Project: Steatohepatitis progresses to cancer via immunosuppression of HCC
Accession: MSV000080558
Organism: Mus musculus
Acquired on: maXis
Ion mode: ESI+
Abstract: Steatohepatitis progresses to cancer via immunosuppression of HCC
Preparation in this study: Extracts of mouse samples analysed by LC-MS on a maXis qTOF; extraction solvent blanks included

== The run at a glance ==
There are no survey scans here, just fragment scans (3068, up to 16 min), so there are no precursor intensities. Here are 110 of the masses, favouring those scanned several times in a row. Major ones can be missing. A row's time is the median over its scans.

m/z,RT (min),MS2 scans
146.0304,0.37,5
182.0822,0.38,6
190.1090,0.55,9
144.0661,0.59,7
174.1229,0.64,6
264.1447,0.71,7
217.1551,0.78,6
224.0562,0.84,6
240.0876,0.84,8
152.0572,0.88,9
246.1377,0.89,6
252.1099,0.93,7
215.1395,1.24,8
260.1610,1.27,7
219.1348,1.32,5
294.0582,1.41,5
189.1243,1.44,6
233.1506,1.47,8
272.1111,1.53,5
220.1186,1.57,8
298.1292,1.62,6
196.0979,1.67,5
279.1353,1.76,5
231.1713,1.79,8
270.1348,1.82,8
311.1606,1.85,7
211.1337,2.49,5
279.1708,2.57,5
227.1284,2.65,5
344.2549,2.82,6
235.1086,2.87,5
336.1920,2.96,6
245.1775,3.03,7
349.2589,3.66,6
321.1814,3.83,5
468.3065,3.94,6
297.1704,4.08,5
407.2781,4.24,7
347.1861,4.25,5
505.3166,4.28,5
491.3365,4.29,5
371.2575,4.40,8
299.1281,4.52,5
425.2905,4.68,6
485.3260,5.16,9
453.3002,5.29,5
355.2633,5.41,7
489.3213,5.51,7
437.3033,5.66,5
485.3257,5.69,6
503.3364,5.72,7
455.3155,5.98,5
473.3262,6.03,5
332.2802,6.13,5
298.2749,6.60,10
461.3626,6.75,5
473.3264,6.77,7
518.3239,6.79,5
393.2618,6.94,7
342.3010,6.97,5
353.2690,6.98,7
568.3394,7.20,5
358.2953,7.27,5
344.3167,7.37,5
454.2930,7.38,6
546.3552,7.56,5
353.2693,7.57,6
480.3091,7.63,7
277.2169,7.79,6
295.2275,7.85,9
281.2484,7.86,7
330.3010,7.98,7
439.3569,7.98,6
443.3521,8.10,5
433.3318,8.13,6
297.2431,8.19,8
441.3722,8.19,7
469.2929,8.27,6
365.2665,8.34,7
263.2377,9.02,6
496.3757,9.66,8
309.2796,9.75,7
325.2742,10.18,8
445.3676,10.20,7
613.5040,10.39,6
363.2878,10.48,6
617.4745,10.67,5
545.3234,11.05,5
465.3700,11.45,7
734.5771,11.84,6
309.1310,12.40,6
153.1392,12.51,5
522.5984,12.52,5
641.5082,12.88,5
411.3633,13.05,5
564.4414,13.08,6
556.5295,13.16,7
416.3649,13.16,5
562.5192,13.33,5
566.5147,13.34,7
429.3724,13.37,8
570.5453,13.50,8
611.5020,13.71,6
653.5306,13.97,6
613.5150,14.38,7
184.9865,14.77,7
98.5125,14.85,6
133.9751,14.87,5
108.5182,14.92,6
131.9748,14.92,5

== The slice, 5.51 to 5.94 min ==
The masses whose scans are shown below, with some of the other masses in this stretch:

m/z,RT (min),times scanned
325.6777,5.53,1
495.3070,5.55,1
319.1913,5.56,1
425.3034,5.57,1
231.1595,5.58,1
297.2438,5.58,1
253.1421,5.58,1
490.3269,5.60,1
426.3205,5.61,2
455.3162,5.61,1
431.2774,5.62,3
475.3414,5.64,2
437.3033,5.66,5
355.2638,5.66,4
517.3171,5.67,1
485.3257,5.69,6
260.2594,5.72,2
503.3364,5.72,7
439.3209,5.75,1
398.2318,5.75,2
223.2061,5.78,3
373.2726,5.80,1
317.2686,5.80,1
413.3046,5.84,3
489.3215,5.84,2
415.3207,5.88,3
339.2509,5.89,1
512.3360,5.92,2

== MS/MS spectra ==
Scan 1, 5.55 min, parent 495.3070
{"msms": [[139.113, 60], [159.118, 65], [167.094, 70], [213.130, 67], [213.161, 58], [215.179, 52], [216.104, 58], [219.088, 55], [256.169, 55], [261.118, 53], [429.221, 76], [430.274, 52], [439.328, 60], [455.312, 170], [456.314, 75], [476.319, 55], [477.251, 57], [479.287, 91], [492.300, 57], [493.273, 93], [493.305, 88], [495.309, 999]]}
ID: Best ion formula, uncertain: C29H44NaO5+. Another ion of the same compound would help confirm this.

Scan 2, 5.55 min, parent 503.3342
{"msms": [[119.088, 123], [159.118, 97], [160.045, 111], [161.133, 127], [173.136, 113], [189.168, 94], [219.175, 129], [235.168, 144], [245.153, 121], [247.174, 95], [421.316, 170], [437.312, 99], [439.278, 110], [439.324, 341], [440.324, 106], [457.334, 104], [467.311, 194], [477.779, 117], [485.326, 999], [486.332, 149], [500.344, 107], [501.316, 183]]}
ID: Likely formula C30H46O6 ([M+H]+, ion C30H47O6+). A better scan would help confirm this. (p = 0.79).
Fragment ions:
- 159.118 = C12H15+
- 161.133 = C12H17+
- 219.175 = C15H23O+
- 245.153 = C16H21O2+
- 439.324 = C29H43O3+ loss of CH2O2 + H2O
- 457.334 = C29H45O4+ loss of CH2O2
- 485.326 = C30H45O5+ loss of H2O
Candidates for C30H46O6 [M+H]+, with the chance of each:
- Medicagenic acid, CC1(C)CCC2(C(=O)O)CCC3(C)C(=CCC4C5(C)CC(O)C(O)C(C)(C(=O)O)C5CCC43C)C2C1 0.15
- ilexgeninA, CC1CCC2(C(=O)O)CCC3(C)C(=CCC4C5(C)CCC(O)C(C)(C(=O)O)C5CCC43C)C2C1(C)O 0.06
- 16-Hydroxygypsogenic acid, CC1(C)CCC2(C(=O)O)C(O)CC3(C)C(=CCC4C5(C)CCC(O)C(C)(C(=O)O)C5CCC43C)C2C1 0.05
- 1-Hydroxy-2-oxopomolic acid, CC1CCC2(C(=O)O)CCC3(C)C(=CCC4C5(C)C(O)C(=O)C(O)C(C)(C)C5CCC43C)C2C1(C)O 0.04
- something else 0.70

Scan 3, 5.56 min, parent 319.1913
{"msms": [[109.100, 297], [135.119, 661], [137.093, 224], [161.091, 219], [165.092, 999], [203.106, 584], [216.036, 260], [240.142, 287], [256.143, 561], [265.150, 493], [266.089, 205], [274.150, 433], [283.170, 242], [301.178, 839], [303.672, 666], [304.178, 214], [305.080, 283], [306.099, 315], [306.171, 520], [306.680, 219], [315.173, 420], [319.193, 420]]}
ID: The ion is C19H27O4+. Much of the strong signal is not assigned to this ion.

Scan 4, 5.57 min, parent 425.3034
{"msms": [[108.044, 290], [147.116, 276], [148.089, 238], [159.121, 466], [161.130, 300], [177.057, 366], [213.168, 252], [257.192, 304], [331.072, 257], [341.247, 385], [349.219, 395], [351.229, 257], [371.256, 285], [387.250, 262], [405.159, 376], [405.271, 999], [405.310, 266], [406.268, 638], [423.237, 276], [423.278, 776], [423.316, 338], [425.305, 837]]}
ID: Best ion formula, uncertain: C28H41O3+. Possibly formed in the source. Much of the strong signal is not assigned to this ion.

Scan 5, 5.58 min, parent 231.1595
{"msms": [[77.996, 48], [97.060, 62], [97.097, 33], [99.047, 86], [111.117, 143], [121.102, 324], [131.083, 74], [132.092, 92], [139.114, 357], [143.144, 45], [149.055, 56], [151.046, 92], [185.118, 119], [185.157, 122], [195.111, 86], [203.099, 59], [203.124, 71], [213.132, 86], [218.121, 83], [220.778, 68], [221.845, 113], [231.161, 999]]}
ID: Likely formula C12H22O4 ([M+H]+, ion C12H23O4+).

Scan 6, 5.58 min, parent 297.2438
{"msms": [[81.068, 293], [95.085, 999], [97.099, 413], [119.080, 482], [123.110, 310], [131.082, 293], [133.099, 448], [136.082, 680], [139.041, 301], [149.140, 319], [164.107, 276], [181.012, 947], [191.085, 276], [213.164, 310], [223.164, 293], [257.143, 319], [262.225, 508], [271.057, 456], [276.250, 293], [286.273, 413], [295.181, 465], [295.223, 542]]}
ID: Best ion formula, uncertain: C18H33O3+. Much of the strong signal is not assigned to this ion.

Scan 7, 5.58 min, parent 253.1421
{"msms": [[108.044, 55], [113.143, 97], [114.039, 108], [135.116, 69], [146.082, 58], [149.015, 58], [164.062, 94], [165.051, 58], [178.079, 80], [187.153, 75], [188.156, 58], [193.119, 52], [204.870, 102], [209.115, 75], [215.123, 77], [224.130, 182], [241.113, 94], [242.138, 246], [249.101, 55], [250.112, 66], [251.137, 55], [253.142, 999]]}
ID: Elutes with scan 5, and together they fit one molecule, C12H22O4, as [M+H]+ there and [M+Na]+ here. The ion is then C12H22NaO4+.

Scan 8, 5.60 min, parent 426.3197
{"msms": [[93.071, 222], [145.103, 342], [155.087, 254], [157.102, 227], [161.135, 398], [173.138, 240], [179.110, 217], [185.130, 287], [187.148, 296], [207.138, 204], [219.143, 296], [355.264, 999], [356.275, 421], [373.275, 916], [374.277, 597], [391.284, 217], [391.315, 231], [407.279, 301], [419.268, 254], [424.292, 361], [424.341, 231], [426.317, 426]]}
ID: Tentatively cholic acid, CC(CCC(=O)O)C1CCC2C3C(O)CC4CC(O)CCC4(C)C3CC(O)C12C or a related isomer (C24H40O5, [M+NH4]+).

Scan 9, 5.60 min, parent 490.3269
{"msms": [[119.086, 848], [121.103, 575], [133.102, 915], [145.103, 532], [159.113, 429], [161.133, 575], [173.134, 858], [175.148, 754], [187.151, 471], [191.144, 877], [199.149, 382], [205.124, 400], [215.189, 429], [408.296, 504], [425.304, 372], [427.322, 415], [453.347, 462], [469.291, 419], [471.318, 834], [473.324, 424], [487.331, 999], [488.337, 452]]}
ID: Best ion formula, uncertain: C29H45O6+. What was isolated is the M+1 isotope of that ion.

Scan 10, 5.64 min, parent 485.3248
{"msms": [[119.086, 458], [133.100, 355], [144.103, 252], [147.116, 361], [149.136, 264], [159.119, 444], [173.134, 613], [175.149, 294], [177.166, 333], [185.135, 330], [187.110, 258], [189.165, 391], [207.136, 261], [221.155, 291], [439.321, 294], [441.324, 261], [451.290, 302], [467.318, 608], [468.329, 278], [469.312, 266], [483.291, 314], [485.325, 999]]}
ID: The ion is C30H45O5+.

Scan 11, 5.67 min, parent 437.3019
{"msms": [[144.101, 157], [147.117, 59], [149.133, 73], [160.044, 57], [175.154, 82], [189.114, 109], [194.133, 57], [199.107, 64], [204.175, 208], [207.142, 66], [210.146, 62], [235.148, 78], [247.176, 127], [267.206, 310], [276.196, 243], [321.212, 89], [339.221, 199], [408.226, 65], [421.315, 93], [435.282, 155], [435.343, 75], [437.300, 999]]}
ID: Low-mass fragments fit 149.133 C11H17+, 147.117 C11H15+. Formula: undetermined. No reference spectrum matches.

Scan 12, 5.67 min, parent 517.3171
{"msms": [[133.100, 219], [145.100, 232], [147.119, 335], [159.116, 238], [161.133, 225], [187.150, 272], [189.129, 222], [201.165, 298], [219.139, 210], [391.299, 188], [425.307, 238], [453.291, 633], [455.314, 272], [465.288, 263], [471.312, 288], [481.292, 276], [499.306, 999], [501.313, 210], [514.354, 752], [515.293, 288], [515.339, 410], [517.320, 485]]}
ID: The ion is C30H45O7+. (p = 0.97).
Fragment ions:
- 159.116 = C12H15+
- 161.133 = C12H17+
- 187.150 = C14H19+
- 189.129 = C13H17O+
- 201.165 = C15H21+
- 219.139 = C14H19O2+
- 391.299 = C28H39O+ loss of C2H6O6
- 425.307 = C28H41O3+ loss of C2H4O4
- 455.314 = C29H43O4+ loss of CH2O3
- 465.288 = C26H41O7+ loss of C4H4
- 471.312 = C29H43O5+ loss of CH2O2
- 481.292 = C30H41O5+ loss of 2 H2O
- 499.306 = C30H43O6+ loss of H2O
- 517.320 = precursor

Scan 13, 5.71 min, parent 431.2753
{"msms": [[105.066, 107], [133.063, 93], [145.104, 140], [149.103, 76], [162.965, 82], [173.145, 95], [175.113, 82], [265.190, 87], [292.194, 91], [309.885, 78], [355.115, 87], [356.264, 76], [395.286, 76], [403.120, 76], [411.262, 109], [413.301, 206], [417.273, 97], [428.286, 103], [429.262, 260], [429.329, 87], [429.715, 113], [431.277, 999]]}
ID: Comes out with scan 8, and together they fit one molecule, C24H40O5, as [M+NH4]+ there and [M+Na]+ here. The ion is then C24H40NaO5+.

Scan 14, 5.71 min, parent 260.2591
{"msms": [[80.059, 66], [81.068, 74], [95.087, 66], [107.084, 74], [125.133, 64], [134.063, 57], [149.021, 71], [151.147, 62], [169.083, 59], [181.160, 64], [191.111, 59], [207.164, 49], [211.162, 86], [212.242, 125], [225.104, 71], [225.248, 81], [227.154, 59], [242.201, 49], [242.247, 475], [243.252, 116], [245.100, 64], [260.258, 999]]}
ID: Best ion formula, uncertain: C15H34NO2+.

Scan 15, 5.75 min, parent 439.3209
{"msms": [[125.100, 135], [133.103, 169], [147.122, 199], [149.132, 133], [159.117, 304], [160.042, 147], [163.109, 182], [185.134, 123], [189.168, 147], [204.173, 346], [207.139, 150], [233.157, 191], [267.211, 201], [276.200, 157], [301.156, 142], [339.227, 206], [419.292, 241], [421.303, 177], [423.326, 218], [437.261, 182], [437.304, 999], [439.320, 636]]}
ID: Best ion formula, uncertain: C29H43O3+.

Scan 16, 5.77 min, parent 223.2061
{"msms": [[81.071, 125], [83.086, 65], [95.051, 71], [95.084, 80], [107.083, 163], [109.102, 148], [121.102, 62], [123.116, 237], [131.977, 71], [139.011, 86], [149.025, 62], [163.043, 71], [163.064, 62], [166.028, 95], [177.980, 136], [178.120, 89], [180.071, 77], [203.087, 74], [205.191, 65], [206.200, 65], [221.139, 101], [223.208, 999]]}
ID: Likely formula C15H26O ([M+H]+, ion C15H27O+).

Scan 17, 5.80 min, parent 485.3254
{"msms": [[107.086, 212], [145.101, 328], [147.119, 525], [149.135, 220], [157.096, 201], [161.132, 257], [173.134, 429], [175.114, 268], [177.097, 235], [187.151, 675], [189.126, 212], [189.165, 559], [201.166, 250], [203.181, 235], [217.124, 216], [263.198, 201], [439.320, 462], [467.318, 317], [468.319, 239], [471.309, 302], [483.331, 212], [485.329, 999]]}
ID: The ion is C30H45O5+. (p = 0.98).
Fragment ions:
- 107.086 = C8H11+
- 145.101 = C11H13+
- 161.132 = C12H17+
- 173.134 = C13H17+
- 175.114 = C12H15O+
- 189.165 = C14H21+
- 201.166 = C15H21+
- 203.181 = C15H23+
- 217.124 = C14H17O2+
- 439.320 = C29H43O3+ loss of CH2O2
- 467.318 = C30H43O4+ loss of H2O
- 471.309 = C29H43O5+ loss of CH2
- 485.329 = precursor

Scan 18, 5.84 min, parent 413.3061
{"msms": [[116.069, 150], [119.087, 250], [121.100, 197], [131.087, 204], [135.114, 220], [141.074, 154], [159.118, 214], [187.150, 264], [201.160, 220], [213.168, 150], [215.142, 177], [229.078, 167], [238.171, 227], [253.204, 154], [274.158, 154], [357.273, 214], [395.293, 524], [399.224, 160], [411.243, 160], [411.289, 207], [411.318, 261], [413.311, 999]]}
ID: Low-mass fragments fit 159.118 C12H15+, 131.087 C10H11+, 119.087 C9H11+. Formula: undetermined. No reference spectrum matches.

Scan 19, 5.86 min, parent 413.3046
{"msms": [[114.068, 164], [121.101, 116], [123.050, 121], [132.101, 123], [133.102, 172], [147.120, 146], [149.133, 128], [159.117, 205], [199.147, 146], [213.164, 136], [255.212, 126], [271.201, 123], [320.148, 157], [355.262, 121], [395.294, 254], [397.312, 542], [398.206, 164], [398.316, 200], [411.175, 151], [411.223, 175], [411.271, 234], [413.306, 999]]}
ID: Best ion formula, uncertain: C27H41O3+.

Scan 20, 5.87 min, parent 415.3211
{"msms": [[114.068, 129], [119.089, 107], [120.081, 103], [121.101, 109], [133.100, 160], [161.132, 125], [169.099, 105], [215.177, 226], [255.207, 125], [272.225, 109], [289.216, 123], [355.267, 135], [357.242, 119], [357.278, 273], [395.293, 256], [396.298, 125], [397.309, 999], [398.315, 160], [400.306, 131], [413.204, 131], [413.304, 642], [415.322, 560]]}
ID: Neutral losses: H2O to 397.309. Low-mass fragments fit 121.101 C9H13+. Formula: undetermined. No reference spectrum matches.

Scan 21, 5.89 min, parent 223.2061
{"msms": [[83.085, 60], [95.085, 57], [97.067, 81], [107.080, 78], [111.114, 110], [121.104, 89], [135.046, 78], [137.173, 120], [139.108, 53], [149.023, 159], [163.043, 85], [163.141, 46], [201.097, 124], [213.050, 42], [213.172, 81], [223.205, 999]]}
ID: Likely formula C15H26O ([M+H]+, ion C15H27O+).

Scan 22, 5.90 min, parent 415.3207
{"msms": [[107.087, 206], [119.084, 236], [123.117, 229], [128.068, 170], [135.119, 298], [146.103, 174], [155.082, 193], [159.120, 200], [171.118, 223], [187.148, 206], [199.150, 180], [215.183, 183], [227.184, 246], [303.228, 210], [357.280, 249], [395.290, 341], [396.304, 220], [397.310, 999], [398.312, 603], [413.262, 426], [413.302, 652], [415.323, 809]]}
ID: The ion is C27H43O3+. Much of the strong signal is not assigned to this ion.

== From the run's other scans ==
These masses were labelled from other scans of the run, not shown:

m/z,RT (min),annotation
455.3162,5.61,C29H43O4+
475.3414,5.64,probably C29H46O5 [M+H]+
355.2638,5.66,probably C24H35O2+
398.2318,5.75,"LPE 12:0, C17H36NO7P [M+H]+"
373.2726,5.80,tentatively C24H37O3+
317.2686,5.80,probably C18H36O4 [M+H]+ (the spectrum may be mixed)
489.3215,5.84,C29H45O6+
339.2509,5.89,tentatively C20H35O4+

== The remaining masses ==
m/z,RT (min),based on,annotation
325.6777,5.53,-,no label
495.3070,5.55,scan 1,tentatively C29H44NaO5+
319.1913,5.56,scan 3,probably C19H27O4+ (the spectrum may be mixed)
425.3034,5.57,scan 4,tentatively C28H41O3+ (the spectrum may be mixed)
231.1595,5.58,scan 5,probably C12H22O4 [M+H]+
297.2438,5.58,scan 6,tentatively C18H33O3+ (the spectrum may be mixed)
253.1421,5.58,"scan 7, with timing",probably [M+Na]+ of the molecule that gives 231.1595 (C12H22O4)
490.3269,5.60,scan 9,perhaps an isotope peak of C29H45O6+
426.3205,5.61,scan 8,"tentatively cholic acid or an isomer, C24H40O5 [M+NH4]+"
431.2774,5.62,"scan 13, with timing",probably [M+Na]+ of the molecule that gives 426.3205 (tentatively cholic acid or an isomer)
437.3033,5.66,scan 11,no label
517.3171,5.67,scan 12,C30H45O7+
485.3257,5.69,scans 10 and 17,probably C30H45O5+
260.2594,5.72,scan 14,tentatively C15H34NO2+
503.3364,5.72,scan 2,probably C30H46O6 [M+H]+
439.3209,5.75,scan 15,tentatively C29H43O3+
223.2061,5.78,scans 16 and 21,probably C15H26O [M+H]+
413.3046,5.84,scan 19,tentatively C27H41O3+
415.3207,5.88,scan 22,probably C27H43O3+ (the spectrum may be mixed)
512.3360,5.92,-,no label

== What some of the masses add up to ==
- At 5.58 min, 2 masses probably come from one molecule, C12H22O4: 231.1595 [M+H]+ and 253.1421 [M+Na]+.
- At 5.61 min, 2 masses probably come from one molecule, tentatively cholic acid or an isomer (C24H40O5): 426.3205 [M+NH4]+ and 431.2774 [M+Na]+.